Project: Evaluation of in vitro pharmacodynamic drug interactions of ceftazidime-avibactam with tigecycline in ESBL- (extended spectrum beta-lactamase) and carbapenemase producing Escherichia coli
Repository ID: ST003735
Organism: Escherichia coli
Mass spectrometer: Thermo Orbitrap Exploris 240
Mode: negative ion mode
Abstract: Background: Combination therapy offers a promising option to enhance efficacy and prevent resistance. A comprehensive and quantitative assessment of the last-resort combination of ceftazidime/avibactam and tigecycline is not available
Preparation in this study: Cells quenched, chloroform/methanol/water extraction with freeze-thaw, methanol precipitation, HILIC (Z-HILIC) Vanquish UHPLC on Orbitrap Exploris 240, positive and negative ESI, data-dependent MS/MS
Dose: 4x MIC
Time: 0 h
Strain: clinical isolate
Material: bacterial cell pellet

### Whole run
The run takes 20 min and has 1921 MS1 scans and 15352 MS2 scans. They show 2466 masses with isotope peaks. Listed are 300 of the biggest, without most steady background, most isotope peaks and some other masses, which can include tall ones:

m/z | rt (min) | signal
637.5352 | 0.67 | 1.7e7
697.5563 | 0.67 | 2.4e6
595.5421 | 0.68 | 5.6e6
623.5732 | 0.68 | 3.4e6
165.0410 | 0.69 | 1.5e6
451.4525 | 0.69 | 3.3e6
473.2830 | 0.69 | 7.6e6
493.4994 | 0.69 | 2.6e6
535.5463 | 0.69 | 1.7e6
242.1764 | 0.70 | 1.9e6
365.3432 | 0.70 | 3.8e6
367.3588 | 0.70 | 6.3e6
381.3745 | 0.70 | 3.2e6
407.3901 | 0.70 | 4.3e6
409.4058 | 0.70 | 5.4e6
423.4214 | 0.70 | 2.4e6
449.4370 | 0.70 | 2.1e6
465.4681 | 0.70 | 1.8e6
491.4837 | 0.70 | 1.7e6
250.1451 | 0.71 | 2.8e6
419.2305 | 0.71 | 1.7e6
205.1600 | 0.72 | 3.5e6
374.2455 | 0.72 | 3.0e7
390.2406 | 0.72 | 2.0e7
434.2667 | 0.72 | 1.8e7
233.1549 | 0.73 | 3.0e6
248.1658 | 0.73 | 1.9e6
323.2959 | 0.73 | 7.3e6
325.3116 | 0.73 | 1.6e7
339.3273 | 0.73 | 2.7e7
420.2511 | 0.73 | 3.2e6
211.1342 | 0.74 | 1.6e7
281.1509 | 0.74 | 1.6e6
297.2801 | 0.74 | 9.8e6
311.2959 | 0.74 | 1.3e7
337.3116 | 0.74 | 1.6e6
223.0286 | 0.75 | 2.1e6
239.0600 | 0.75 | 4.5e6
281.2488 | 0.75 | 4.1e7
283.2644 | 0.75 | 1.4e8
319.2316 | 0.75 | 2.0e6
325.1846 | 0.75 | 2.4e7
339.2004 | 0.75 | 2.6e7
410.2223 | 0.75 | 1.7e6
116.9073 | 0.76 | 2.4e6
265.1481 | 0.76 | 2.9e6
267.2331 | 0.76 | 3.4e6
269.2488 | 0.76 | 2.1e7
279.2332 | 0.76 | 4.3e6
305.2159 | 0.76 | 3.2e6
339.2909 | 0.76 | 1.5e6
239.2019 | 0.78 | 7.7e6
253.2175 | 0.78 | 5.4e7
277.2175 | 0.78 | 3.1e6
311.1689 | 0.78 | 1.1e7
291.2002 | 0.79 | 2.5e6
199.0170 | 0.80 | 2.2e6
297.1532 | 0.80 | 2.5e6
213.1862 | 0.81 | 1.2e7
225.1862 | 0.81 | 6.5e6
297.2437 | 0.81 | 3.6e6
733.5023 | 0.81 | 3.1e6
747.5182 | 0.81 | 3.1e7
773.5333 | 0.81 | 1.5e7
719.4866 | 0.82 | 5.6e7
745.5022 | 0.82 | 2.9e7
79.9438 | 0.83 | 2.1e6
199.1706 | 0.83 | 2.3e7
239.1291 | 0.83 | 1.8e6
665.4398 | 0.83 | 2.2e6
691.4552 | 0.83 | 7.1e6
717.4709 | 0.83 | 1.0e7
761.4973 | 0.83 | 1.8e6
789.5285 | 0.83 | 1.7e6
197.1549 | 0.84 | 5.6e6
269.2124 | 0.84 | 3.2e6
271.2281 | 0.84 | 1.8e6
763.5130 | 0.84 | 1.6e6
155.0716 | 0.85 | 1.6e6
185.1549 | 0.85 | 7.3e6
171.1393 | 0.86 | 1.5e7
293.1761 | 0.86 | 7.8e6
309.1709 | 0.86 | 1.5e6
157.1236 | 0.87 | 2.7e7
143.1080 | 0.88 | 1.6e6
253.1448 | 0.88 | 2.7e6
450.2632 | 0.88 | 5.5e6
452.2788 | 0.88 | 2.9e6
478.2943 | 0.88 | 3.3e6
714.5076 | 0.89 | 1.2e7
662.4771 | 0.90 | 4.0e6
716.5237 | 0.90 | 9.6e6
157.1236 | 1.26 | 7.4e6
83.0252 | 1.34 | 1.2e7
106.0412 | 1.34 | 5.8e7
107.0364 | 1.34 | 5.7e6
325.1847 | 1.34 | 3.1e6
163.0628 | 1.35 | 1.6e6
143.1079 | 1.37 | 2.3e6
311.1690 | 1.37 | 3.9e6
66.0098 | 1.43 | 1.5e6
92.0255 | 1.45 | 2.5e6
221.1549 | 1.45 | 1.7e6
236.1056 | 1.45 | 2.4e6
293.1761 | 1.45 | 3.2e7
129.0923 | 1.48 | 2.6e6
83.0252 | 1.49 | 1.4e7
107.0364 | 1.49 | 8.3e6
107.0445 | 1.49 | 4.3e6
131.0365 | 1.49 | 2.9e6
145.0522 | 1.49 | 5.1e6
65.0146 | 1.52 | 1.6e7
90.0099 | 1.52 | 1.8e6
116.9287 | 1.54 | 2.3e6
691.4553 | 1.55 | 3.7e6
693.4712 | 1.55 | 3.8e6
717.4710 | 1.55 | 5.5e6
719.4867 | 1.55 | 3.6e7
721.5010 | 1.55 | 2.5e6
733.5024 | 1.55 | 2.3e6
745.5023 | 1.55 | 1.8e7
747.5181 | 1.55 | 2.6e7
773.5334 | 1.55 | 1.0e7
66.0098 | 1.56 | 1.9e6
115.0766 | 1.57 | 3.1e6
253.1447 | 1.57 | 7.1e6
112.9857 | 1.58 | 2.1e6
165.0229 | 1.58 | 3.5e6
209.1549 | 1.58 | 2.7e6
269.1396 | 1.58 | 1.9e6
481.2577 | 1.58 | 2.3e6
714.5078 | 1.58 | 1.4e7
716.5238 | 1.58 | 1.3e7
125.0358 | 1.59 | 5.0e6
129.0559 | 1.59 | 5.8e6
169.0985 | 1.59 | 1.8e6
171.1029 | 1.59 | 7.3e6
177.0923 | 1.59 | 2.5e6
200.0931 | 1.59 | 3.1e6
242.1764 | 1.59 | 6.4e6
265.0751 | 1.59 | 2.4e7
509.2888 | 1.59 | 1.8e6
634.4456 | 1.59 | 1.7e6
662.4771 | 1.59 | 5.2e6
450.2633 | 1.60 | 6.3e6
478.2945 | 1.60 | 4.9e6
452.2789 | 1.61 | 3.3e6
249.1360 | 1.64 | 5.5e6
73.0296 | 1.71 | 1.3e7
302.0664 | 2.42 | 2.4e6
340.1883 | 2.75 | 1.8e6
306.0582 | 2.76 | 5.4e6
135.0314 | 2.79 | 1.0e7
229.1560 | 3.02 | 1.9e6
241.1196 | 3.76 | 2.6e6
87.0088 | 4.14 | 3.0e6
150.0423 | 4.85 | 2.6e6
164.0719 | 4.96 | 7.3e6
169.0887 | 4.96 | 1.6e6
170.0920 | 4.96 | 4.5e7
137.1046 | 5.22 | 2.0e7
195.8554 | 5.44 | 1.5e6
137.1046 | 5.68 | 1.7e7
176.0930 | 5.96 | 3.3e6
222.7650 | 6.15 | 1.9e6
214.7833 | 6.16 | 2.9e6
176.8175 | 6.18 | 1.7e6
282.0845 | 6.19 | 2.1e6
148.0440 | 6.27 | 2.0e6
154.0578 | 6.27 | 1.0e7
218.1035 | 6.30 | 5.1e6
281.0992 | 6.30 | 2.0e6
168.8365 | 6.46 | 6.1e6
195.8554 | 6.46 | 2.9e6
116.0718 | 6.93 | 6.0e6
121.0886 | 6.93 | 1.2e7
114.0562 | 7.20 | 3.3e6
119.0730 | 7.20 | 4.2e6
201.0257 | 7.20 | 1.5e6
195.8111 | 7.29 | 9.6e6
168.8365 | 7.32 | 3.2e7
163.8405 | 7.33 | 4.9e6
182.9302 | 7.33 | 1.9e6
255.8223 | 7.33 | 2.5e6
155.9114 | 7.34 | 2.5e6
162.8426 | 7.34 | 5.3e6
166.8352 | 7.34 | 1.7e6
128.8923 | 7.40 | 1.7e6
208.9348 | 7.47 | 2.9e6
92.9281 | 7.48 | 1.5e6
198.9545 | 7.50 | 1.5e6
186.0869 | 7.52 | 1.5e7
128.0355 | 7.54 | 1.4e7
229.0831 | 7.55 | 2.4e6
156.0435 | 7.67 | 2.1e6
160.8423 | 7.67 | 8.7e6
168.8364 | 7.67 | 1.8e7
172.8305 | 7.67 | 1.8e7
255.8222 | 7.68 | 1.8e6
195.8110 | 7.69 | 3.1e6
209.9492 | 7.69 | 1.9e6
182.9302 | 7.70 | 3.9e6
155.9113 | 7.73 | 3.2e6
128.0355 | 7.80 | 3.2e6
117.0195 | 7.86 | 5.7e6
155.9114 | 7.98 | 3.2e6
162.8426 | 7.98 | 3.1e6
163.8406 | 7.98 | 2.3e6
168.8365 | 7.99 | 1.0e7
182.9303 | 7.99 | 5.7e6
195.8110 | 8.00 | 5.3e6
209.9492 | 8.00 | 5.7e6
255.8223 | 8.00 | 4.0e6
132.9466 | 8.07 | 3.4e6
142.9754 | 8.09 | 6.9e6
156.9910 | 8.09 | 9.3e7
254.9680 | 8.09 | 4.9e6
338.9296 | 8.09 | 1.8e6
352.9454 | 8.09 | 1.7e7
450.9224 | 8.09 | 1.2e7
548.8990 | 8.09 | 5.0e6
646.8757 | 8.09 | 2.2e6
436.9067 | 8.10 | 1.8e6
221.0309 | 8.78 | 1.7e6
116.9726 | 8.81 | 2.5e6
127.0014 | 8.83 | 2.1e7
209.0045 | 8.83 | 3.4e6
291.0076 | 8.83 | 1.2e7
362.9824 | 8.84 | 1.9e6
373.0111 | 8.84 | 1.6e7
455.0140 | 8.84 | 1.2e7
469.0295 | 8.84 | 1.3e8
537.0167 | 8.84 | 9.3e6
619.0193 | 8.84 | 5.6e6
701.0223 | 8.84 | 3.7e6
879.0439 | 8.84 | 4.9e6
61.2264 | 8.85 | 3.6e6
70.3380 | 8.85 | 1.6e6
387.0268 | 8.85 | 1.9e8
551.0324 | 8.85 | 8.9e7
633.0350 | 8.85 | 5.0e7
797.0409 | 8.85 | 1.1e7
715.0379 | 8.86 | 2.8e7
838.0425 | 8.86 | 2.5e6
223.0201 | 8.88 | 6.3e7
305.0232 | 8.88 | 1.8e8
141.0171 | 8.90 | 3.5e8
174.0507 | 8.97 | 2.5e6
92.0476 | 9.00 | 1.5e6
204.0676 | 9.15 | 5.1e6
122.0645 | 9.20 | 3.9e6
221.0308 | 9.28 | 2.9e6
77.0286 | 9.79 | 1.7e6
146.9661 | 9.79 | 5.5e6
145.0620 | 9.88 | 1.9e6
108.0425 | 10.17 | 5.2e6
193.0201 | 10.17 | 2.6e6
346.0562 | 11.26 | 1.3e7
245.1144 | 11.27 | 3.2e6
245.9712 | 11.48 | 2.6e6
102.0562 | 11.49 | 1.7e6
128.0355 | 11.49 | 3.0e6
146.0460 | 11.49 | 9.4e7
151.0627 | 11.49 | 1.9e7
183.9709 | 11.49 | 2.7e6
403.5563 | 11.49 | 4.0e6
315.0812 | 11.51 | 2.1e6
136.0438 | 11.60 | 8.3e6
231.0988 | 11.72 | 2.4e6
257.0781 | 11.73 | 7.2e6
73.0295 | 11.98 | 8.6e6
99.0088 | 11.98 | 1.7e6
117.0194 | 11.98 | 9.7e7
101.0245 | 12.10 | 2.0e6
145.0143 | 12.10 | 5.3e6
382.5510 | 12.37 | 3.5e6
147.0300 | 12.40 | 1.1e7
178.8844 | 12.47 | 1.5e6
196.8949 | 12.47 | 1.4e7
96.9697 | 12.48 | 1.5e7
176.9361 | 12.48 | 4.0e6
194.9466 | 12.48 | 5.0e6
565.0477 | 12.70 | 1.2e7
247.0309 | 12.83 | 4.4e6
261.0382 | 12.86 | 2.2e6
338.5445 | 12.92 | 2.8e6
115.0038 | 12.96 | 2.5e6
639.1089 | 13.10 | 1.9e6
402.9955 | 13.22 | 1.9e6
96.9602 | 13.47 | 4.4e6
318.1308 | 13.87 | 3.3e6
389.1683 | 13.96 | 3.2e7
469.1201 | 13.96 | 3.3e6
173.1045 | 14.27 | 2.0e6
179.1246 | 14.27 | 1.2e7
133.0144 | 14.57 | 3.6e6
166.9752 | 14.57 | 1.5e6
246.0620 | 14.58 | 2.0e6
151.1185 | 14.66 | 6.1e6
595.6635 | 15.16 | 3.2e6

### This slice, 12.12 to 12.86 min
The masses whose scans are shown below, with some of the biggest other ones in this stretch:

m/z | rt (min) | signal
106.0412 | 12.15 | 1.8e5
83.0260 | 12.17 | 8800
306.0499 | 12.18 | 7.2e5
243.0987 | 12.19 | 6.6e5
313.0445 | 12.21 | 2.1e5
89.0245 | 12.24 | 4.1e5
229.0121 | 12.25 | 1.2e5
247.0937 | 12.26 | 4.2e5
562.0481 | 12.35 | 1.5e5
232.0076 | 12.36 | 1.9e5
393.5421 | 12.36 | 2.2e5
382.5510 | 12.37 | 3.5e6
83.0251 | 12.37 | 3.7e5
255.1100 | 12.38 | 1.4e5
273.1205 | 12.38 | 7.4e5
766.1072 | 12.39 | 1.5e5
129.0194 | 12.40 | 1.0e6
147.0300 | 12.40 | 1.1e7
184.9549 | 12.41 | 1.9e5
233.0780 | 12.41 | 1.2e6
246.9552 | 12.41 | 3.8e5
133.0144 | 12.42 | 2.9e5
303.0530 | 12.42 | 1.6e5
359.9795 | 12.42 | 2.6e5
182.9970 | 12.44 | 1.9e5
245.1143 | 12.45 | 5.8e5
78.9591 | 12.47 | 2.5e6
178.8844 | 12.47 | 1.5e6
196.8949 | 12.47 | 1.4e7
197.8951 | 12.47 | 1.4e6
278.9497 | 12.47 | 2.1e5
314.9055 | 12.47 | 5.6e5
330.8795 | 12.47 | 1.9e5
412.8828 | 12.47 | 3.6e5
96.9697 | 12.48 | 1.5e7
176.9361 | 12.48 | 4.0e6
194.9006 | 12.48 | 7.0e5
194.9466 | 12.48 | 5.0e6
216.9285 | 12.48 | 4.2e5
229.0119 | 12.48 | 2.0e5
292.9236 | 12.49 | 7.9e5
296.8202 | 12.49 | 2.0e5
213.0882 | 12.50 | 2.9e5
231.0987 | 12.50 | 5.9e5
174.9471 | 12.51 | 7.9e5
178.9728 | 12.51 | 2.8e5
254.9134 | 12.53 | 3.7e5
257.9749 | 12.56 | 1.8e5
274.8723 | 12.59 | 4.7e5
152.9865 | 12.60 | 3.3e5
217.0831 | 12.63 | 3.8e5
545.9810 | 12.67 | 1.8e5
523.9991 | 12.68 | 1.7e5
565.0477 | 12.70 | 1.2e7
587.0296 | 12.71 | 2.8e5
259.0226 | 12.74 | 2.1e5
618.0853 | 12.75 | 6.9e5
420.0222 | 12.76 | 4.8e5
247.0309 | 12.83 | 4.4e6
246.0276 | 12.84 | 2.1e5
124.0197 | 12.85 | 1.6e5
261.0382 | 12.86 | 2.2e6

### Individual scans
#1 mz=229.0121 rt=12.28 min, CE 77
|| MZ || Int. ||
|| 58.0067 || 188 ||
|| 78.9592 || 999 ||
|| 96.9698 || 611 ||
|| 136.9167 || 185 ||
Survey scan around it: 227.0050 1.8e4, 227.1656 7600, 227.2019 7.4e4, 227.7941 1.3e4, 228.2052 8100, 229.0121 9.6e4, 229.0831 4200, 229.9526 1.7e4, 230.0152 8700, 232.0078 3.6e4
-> Ion C5H10O8P-, likely [M-H]- of C5H11O8P; structure open. Confidence 0.99.
Peaks:
78.9592 O3P-
96.9698 H2O4P-
Ranked candidates for C5H11O8P [M-H]-:
0.36 Ribulose 5-phosphate, O=C(CO)C(O)C(O)COP(=O)(O)O
0.14 Ribose 5-phosphate, O=P(O)(O)OCC1OC(O)C(O)C1O
0.08 Ribose-5-phosphate, O=CC(O)C(O)C(O)COP(=O)(O)O
0.42 none of these

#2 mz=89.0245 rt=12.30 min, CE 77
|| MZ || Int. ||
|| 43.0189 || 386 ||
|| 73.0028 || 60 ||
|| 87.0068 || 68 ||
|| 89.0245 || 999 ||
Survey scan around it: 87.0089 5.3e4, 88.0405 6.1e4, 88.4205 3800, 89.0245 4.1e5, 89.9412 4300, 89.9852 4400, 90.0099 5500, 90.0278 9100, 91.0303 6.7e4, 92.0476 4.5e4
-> Ion formula C3H5O3-; adduct and structure open. Confidence 1.00.
Peaks:
43.0189 C2H3O- (CH2O2 lost)
89.0245 C3H5O3- (precursor)

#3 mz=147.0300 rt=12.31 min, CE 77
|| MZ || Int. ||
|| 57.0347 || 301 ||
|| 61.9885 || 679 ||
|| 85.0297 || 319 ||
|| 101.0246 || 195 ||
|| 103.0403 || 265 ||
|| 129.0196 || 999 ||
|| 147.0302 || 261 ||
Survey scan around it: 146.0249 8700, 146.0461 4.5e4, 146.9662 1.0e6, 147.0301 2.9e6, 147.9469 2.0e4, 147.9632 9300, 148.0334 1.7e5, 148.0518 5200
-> [M-H]-, C5H8O5, O=C(O)CCC(O)C(=O)O, 2-Hydroxyglutaric acid [level 2]. Class: Organic acids and derivatives / Hydroxy acids and derivatives.
Peaks:
57.0347 C3H5O- (C2H2O4 lost)
85.0297 C4H5O2- (CH2O3 lost)
101.0246 C4H5O3- (CH2O2 lost)
103.0403 C4H7O3- (CO2 lost)
129.0196 C5H5O4- (H2O lost)
147.0302 C5H7O5- (precursor)

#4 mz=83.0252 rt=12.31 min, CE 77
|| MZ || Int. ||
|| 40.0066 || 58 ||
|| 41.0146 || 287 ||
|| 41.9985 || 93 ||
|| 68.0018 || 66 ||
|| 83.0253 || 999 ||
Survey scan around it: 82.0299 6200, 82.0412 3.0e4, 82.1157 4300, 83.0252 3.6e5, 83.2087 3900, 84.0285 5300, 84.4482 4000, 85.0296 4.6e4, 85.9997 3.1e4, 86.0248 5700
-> Ion C3H3N2O-, likely [M-H]- of C3H4N2O; structure open. Confidence 0.97.
Peaks:
41.9985 CNO- (C2H3N lost)
68.0018 C2N2O-•
83.0253 C3H3N2O- (precursor)
Ranked candidates for C3H4N2O [M-H]-:
0.43 N-cyanoacetamide, CC(=O)NC#N
0.57 none of these

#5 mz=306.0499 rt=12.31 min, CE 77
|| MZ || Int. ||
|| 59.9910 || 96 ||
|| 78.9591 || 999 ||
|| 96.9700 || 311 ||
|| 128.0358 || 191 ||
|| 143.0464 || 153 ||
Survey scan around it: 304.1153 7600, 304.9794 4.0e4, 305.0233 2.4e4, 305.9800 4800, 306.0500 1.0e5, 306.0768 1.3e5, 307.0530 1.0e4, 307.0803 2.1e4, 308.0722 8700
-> Best structure, with high confidence: 2'-deoxycytidine 5'-monophosphate, Nc1ccn(C2CC(O)C(COP(=O)(O)O)O2)c(=O)n1 (C9H14N3O7P, [M-H]-). Confidence 0.90. Class: Pyrimidine nucleotides.
Peaks:
78.9591 O3P- metaphosphate
96.9700 H2O4P- dihydrogen phosphate
128.0358 C5H6NO3-
143.0464 C5H7N2O3-
Ranked candidates for C9H14N3O7P [M-H]-:
0.90 2'-deoxycytidine 5'-monophosphate, Nc1ccn(C2CC(O)C(COP(=O)(O)O)O2)c(=O)n1
0.10 none of these

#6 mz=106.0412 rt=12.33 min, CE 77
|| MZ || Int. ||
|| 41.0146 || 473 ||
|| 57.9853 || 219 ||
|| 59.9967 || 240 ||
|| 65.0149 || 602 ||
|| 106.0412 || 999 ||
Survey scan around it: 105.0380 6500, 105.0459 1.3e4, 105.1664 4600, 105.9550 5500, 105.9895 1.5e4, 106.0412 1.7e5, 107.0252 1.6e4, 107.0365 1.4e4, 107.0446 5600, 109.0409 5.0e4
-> Ion C5H4N3-, likely [M-H]- of C5H5N3; structure open. Confidence 0.93.
Peaks:
65.0149 C3HN2- (C2H3N lost)
106.0412 C5H4N3- (precursor)

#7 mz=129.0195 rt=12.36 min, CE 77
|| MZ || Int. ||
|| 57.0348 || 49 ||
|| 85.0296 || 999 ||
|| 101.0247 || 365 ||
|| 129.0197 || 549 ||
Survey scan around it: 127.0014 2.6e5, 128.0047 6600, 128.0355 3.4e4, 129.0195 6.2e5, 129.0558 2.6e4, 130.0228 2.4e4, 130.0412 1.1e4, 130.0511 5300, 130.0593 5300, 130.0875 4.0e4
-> Appears at about the same time as scan 3, and the two masses fit one molecule, C5H8O5, as [M-H]- there and [M-H-H2O]- here. That would make the ion C5H5O4-.
Peaks:
57.0348 C3H5O- (C2O3 lost)
85.0296 C4H5O2- (CO2 lost)
101.0247 C4H5O3- (CO lost)
129.0197 C5H5O4- (precursor)
Ranked candidates for C5H6O4 [M-H]-:
0.42 Citraconic acid, CC(=CC(=O)O)C(=O)O
0.07 2-methyl-3,4-dioxobutanoic acid, CC(C(=O)O)C(=O)C=O
0.04 O=C1CCC(C(=O)O)O1
0.04 2,5-dioxopentanoic acid, O=CCCC(=O)C(=O)O
0.43 none of these

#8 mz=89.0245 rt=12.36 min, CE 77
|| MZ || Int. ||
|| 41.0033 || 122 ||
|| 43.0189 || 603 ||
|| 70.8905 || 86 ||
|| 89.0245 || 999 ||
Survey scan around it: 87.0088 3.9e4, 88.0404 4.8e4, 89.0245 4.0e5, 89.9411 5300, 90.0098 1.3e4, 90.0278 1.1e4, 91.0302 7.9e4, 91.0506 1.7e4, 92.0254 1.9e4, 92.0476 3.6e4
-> Ion formula C3H5O3-; adduct and structure open. Confidence 1.00.
Peaks:
41.0033 C2HO- (CH4O2 lost)
43.0189 C2H3O- (CH2O2 lost)
89.0245 C3H5O3- (precursor)

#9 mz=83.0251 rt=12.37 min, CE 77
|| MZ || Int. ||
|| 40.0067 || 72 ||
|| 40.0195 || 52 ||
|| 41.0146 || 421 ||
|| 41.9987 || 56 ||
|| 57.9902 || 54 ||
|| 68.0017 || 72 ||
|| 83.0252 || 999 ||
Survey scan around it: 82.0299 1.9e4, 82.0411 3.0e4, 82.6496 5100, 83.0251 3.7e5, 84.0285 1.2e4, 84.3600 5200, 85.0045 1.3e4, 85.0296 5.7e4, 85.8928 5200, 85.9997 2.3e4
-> Ion C3H3N2O-, likely [M-H]- of C3H4N2O; structure open. Confidence 0.98.
Peaks:
40.0195 C2H2N- (HNCO lost)
41.9987 CNO- (C2H3N lost)
68.0017 C2N2O-•
83.0252 C3H3N2O- (precursor)
Ranked candidates for C3H4N2O [M-H]-:
0.31 N-cyanoacetamide, CC(=O)NC#N
0.69 none of these

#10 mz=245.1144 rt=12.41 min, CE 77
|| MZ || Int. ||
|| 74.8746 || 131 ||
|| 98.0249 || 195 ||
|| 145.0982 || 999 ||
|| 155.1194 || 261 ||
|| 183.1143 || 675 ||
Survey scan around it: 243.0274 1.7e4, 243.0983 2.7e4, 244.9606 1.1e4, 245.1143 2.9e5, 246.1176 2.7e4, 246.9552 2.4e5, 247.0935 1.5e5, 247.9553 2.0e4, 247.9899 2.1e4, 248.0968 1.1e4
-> Ion C10H17N2O5-, likely [M-H]- of C10H18N2O5; structure open. Confidence 0.99. Class: Carboxylic acids and derivatives.
Peaks:
98.0249 C4H4NO2-
145.0982 C6H13N2O2-
155.1194 C8H15N2O- (C2H2O4 lost)
183.1143 C9H15N2O2- (CH2O3 lost)
Ranked candidates for C10H18N2O5 [M-H]-:
0.35 6-amino-2-(3-carboxypropanoylamino)hexanoic acid, NCCCCC(NC(=O)CCC(=O)O)C(=O)O
0.65 none of these

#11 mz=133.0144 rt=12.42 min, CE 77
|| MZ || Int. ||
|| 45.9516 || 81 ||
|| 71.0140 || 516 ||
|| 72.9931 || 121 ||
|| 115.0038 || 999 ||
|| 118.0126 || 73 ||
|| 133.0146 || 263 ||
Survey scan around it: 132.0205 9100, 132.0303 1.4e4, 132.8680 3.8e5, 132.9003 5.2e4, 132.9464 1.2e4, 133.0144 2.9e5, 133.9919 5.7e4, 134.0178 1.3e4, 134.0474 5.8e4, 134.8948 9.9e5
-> Ion formula C4H5O5-; adduct and structure open. Confidence 1.00.
Peaks:
71.0140 C3H3O2- (CH2O3 lost)
72.9931 C2HO3- (C2H4O2 lost)
115.0038 C4H3O4- (H2O lost)
133.0146 C4H5O5- (precursor)

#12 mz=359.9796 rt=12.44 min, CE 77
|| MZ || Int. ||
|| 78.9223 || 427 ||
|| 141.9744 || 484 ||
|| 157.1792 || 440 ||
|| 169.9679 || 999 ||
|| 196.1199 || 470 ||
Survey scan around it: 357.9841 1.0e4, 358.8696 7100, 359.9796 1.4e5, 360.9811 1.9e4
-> Reads as inorganic or metal-containing ion. Confidence 0.65.

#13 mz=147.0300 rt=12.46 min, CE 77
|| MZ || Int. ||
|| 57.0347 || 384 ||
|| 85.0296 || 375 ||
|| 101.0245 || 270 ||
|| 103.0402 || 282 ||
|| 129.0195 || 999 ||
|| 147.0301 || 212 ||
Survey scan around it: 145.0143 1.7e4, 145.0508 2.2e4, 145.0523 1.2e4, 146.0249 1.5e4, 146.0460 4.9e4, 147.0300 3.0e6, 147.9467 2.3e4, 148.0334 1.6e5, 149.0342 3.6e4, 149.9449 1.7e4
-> Level 2: 2-Hydroxyglutaric acid | C5H8O5 | [M-H]- | OC(CCC(=O)O)C(=O)O The spectrum does not separate it from 3-Hydroxyglutaric acid (O=C(O)CC(O)CC(=O)O). (Organic acids and derivatives > Hydroxy acids and derivatives).
Peaks:
57.0347 C3H5O- (C2H2O4 lost)
85.0296 C4H5O2- (CH2O3 lost)
101.0245 C4H5O3- (CH2O2 lost)
103.0402 C4H7O3- (CO2 lost)
129.0195 C5H5O4- (H2O lost)
147.0301 C5H7O5- (precursor)

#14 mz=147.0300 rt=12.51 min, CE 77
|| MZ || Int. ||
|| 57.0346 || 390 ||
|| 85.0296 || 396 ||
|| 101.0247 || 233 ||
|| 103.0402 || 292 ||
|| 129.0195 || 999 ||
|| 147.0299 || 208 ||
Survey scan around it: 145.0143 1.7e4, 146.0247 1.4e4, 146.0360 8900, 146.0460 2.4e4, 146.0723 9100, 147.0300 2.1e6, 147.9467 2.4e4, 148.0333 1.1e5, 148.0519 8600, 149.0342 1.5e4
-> [M-H]- of 2-Hydroxyglutaric acid (C5H8O5); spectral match. O=C(O)CCC(O)C(=O)O Alternative with the same formula: 3-Hydroxyglutaric acid (O=C(O)CC(O)CC(=O)O). (Hydroxy acids and derivatives).
Peaks:
57.0346 C3H5O- (C2H2O4 lost)
85.0296 C4H5O2- (CH2O3 lost)
101.0247 C4H5O3- (CH2O2 lost)
103.0402 C4H7O3- (CO2 lost)
129.0195 C5H5O4- (H2O lost)
147.0299 C5H7O5- (precursor)

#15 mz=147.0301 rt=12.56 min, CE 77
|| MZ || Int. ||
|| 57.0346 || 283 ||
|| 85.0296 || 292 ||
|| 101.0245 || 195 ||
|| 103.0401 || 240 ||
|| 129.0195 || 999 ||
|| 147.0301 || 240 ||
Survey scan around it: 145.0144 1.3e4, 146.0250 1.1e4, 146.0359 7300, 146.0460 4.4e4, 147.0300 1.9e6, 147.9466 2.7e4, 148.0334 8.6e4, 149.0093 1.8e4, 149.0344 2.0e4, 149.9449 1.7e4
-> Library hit: 2-Hydroxyglutaric acid; C5H8O5; [M-H]-; O=C(O)CCC(O)C(=O)O. Could also be 3-Hydroxyglutaric acid (O=C(O)CC(O)CC(=O)O). Belongs to Hydroxy acids and derivatives.
Peaks:
57.0346 C3H5O- (C2H2O4 lost)
85.0296 C4H5O2- (CH2O3 lost)
101.0245 C4H5O3- (CH2O2 lost)
103.0401 C4H7O3- (CO2 lost)
129.0195 C5H5O4- (H2O lost)
147.0301 C5H7O5- (precursor)

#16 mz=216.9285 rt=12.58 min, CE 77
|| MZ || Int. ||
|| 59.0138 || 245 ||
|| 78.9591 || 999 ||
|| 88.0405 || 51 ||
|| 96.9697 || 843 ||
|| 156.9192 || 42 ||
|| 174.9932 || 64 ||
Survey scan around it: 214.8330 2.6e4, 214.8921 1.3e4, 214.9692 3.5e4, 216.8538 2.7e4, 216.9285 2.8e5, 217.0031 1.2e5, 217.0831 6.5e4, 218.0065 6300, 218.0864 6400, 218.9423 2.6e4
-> No formula scored well. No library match.

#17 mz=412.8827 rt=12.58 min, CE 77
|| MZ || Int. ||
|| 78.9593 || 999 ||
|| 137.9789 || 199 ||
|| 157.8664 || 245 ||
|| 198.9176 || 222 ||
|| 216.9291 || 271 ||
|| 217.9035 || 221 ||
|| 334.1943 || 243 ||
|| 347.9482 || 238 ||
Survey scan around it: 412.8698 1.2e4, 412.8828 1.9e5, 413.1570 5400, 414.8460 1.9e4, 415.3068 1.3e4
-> Reads as inorganic or metal-containing ion. Confidence 0.65.

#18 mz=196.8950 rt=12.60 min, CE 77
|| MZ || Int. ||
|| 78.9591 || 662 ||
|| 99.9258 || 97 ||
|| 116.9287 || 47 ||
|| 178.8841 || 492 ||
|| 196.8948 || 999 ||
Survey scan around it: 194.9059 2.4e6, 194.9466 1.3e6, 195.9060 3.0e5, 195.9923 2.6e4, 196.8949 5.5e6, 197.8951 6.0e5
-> Reads as inorganic or metal-containing ion. Confidence 0.80.

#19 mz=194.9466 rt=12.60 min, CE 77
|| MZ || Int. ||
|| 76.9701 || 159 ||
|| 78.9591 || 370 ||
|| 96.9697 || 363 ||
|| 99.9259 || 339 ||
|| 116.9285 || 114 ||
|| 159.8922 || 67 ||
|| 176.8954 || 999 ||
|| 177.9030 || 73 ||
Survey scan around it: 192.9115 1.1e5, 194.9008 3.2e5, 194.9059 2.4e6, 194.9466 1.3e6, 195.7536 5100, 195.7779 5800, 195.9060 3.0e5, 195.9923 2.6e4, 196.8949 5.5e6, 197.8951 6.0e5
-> Reads as inorganic or metal-containing ion. Confidence 0.80. The spectrum may be mixed.

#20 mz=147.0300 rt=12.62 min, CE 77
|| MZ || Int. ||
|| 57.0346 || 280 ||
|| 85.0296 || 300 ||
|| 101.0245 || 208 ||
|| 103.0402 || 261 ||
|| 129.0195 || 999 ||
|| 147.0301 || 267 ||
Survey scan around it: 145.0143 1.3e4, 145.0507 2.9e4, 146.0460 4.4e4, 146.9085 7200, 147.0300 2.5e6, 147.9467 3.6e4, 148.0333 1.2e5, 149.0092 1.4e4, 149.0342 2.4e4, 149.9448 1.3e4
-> [M-H]-, C5H8O5, O=C(O)CCC(O)C(=O)O, 2-Hydroxyglutaric acid [level 2] Ambiguous: 3-Hydroxyglutaric acid (O=C(O)CC(O)CC(=O)O) fits too. Belongs to Hydroxy acids and derivatives.
Peaks:
57.0346 C3H5O- (C2H2O4 lost)
85.0296 C4H5O2- (CH2O3 lost)
101.0245 C4H5O3- (CH2O2 lost)
103.0402 C4H7O3- (CO2 lost)
129.0195 C5H5O4- (H2O lost)
147.0301 C5H7O5- (precursor)

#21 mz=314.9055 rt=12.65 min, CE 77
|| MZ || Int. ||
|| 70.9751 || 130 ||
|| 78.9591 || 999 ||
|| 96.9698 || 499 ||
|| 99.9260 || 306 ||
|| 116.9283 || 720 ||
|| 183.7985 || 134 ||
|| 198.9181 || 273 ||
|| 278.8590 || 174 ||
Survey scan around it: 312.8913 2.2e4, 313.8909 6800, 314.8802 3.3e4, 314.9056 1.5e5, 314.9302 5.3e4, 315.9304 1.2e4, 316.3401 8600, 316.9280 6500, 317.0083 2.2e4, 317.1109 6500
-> Reads as inorganic or metal-containing ion. Confidence 0.80.

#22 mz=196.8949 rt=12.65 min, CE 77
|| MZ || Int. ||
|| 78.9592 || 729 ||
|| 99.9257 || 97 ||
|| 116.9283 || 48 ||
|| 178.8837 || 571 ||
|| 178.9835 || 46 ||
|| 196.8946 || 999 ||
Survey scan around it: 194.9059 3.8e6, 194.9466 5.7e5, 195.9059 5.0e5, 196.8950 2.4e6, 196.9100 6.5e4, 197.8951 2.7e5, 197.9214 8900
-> Reads as inorganic or metal-containing ion. Confidence 0.80.

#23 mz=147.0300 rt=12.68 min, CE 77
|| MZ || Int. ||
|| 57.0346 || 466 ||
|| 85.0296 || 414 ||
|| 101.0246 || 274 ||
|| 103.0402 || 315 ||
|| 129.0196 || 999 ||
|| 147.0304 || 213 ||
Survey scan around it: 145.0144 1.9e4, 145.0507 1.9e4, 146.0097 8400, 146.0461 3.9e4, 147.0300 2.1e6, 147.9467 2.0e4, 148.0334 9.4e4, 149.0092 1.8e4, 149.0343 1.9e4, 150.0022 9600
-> 2-Hydroxyglutaric acid, C5H8O5, [M-H]-, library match (level 2). SMILES C(O)(CCC(=O)O)C(=O)O Ambiguous: 3-Hydroxyglutaric acid (O=C(O)CC(O)CC(=O)O) fits too. Compound class: Organic acids and derivatives / Hydroxy acids and derivatives.
Peaks:
57.0346 C3H5O- (C2H2O4 lost)
85.0296 C4H5O2- (CH2O3 lost)
101.0246 C4H5O3- (CH2O2 lost)
103.0402 C4H7O3- (CO2 lost)
129.0196 C5H5O4- (H2O lost)
147.0304 C5H7O5- (precursor)

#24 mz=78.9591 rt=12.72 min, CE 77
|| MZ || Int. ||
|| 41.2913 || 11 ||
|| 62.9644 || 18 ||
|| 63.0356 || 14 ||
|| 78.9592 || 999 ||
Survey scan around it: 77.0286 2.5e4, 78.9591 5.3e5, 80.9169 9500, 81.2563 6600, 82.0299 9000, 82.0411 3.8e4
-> Best ion formula, uncertain: CClO2-. This scan alone may not settle the call.

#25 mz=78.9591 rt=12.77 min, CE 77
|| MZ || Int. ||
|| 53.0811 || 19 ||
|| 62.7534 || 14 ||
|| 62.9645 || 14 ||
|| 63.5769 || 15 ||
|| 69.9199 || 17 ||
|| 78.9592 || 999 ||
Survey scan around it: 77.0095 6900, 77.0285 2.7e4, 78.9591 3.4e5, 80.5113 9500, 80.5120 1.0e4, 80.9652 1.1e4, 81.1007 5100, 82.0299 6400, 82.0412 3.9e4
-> Best ion formula, uncertain: CClO2-. This scan alone may not settle the call.

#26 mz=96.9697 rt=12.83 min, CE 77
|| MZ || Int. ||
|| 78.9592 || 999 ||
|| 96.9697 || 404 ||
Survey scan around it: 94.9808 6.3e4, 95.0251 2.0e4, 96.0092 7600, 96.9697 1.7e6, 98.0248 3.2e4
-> Ion formula CH2ClO3-; adduct and structure open. This scan alone may not settle the call. Confidence 0.92.
Peaks:
78.9592 CClO2- (H2O lost)
96.9697 CH2ClO3- (precursor)
Ranked candidates for CH3ClO3 [M-H]-:
0.22 chloromethanetriol, OC(O)(O)Cl
0.78 none of these

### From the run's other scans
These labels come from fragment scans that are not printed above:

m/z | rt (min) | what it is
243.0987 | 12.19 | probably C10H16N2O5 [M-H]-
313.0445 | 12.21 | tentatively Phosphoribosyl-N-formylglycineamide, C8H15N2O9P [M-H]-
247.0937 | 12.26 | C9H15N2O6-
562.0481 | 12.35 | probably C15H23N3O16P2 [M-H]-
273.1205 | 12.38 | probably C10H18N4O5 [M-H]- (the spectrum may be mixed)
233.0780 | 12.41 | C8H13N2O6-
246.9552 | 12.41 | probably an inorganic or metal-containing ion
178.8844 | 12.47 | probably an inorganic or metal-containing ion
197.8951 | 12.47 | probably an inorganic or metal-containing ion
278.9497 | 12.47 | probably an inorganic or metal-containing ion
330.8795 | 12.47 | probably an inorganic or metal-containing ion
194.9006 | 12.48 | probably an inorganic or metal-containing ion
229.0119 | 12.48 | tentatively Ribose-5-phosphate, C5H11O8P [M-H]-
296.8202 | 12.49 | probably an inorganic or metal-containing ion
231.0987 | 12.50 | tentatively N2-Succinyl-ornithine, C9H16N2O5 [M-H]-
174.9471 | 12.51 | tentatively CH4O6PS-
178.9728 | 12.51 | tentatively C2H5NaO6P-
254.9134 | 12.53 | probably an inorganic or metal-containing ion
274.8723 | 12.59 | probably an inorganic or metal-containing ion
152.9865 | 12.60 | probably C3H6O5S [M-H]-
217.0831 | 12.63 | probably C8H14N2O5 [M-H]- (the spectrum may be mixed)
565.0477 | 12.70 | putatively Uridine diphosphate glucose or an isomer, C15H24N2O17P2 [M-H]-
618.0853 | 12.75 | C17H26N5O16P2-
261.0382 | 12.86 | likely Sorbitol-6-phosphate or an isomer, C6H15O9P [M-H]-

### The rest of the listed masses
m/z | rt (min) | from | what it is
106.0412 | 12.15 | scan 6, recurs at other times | probably C5H5N3 [M-H]- (perhaps background, or a peak's tail)
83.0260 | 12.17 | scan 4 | probably C3H4N2O [M-H]-
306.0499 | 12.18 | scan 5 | 2'-deoxycytidine 5'-monophosphate, C9H14N3O7P [M-H]-
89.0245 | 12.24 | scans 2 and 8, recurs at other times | C3H5O3- (perhaps background, or a peak's tail)
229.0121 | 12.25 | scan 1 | probably C5H11O8P [M-H]-
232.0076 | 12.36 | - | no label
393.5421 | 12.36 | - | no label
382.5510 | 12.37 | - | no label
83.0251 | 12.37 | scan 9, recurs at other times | probably C3H4N2O [M-H]- (perhaps background, or a peak's tail)
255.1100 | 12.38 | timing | probably [M-H-H2O]- of the molecule that gives 273.1205 (C10H18N4O5)
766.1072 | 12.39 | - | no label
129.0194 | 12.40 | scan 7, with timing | probably [M-H-H2O]- of the molecule that gives 147.0300 (putatively 2-Hydroxyglutaric acid)
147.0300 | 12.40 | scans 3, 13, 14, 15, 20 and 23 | putatively 2-Hydroxyglutaric acid, C5H8O5 [M-H]-
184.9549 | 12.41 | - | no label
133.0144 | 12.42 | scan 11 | C4H5O5-
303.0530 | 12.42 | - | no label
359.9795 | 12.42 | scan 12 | probably an inorganic or metal-containing ion
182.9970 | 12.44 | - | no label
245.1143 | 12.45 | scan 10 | probably C10H18N2O5 [M-H]-
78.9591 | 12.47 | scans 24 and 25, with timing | CClO2-, probably an in-source fragment of the molecule that gives 96.9697 (CH2ClO3-)
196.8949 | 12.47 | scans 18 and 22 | probably an inorganic or metal-containing ion
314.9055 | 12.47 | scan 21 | probably an inorganic or metal-containing ion
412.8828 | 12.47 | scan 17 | probably an inorganic or metal-containing ion
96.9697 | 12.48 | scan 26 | probably CH2ClO3-
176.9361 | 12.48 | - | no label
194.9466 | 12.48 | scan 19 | probably an inorganic or metal-containing ion
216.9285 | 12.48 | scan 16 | no label
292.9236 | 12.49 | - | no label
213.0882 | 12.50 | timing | probably [M-H-H2O]- of the molecule that gives 231.0987 (tentatively N2-Succinyl-ornithine)
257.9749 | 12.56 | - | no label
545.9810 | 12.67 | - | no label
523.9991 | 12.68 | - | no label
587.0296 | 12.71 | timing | probably [M+Na-2H]- of the molecule that gives 565.0477 (putatively Uridine diphosphate glucose or an isomer)
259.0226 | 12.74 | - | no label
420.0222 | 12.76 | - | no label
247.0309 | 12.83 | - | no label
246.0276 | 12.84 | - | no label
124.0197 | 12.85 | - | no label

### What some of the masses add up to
- At 12.38 min, 2 masses probably come from one molecule, C10H18N4O5: 273.1205 [M-H]- and 255.1100 [M-H-H2O]-.
- At 12.40 min, 2 masses probably come from one molecule, putatively 2-Hydroxyglutaric acid (C5H8O5): 147.0300 [M-H]- and 129.0194 [M-H-H2O]-.
- At 12.50 min, 2 masses probably come from one molecule, tentatively N2-Succinyl-ornithine (C9H16N2O5): 231.0987 [M-H]- and 213.0882 [M-H-H2O]-.
- At 12.70 min, 2 masses probably come from one molecule, putatively Uridine diphosphate glucose or an isomer (C15H24N2O17P2): 565.0477 [M-H]- and 587.0296 [M+Na-2H]-.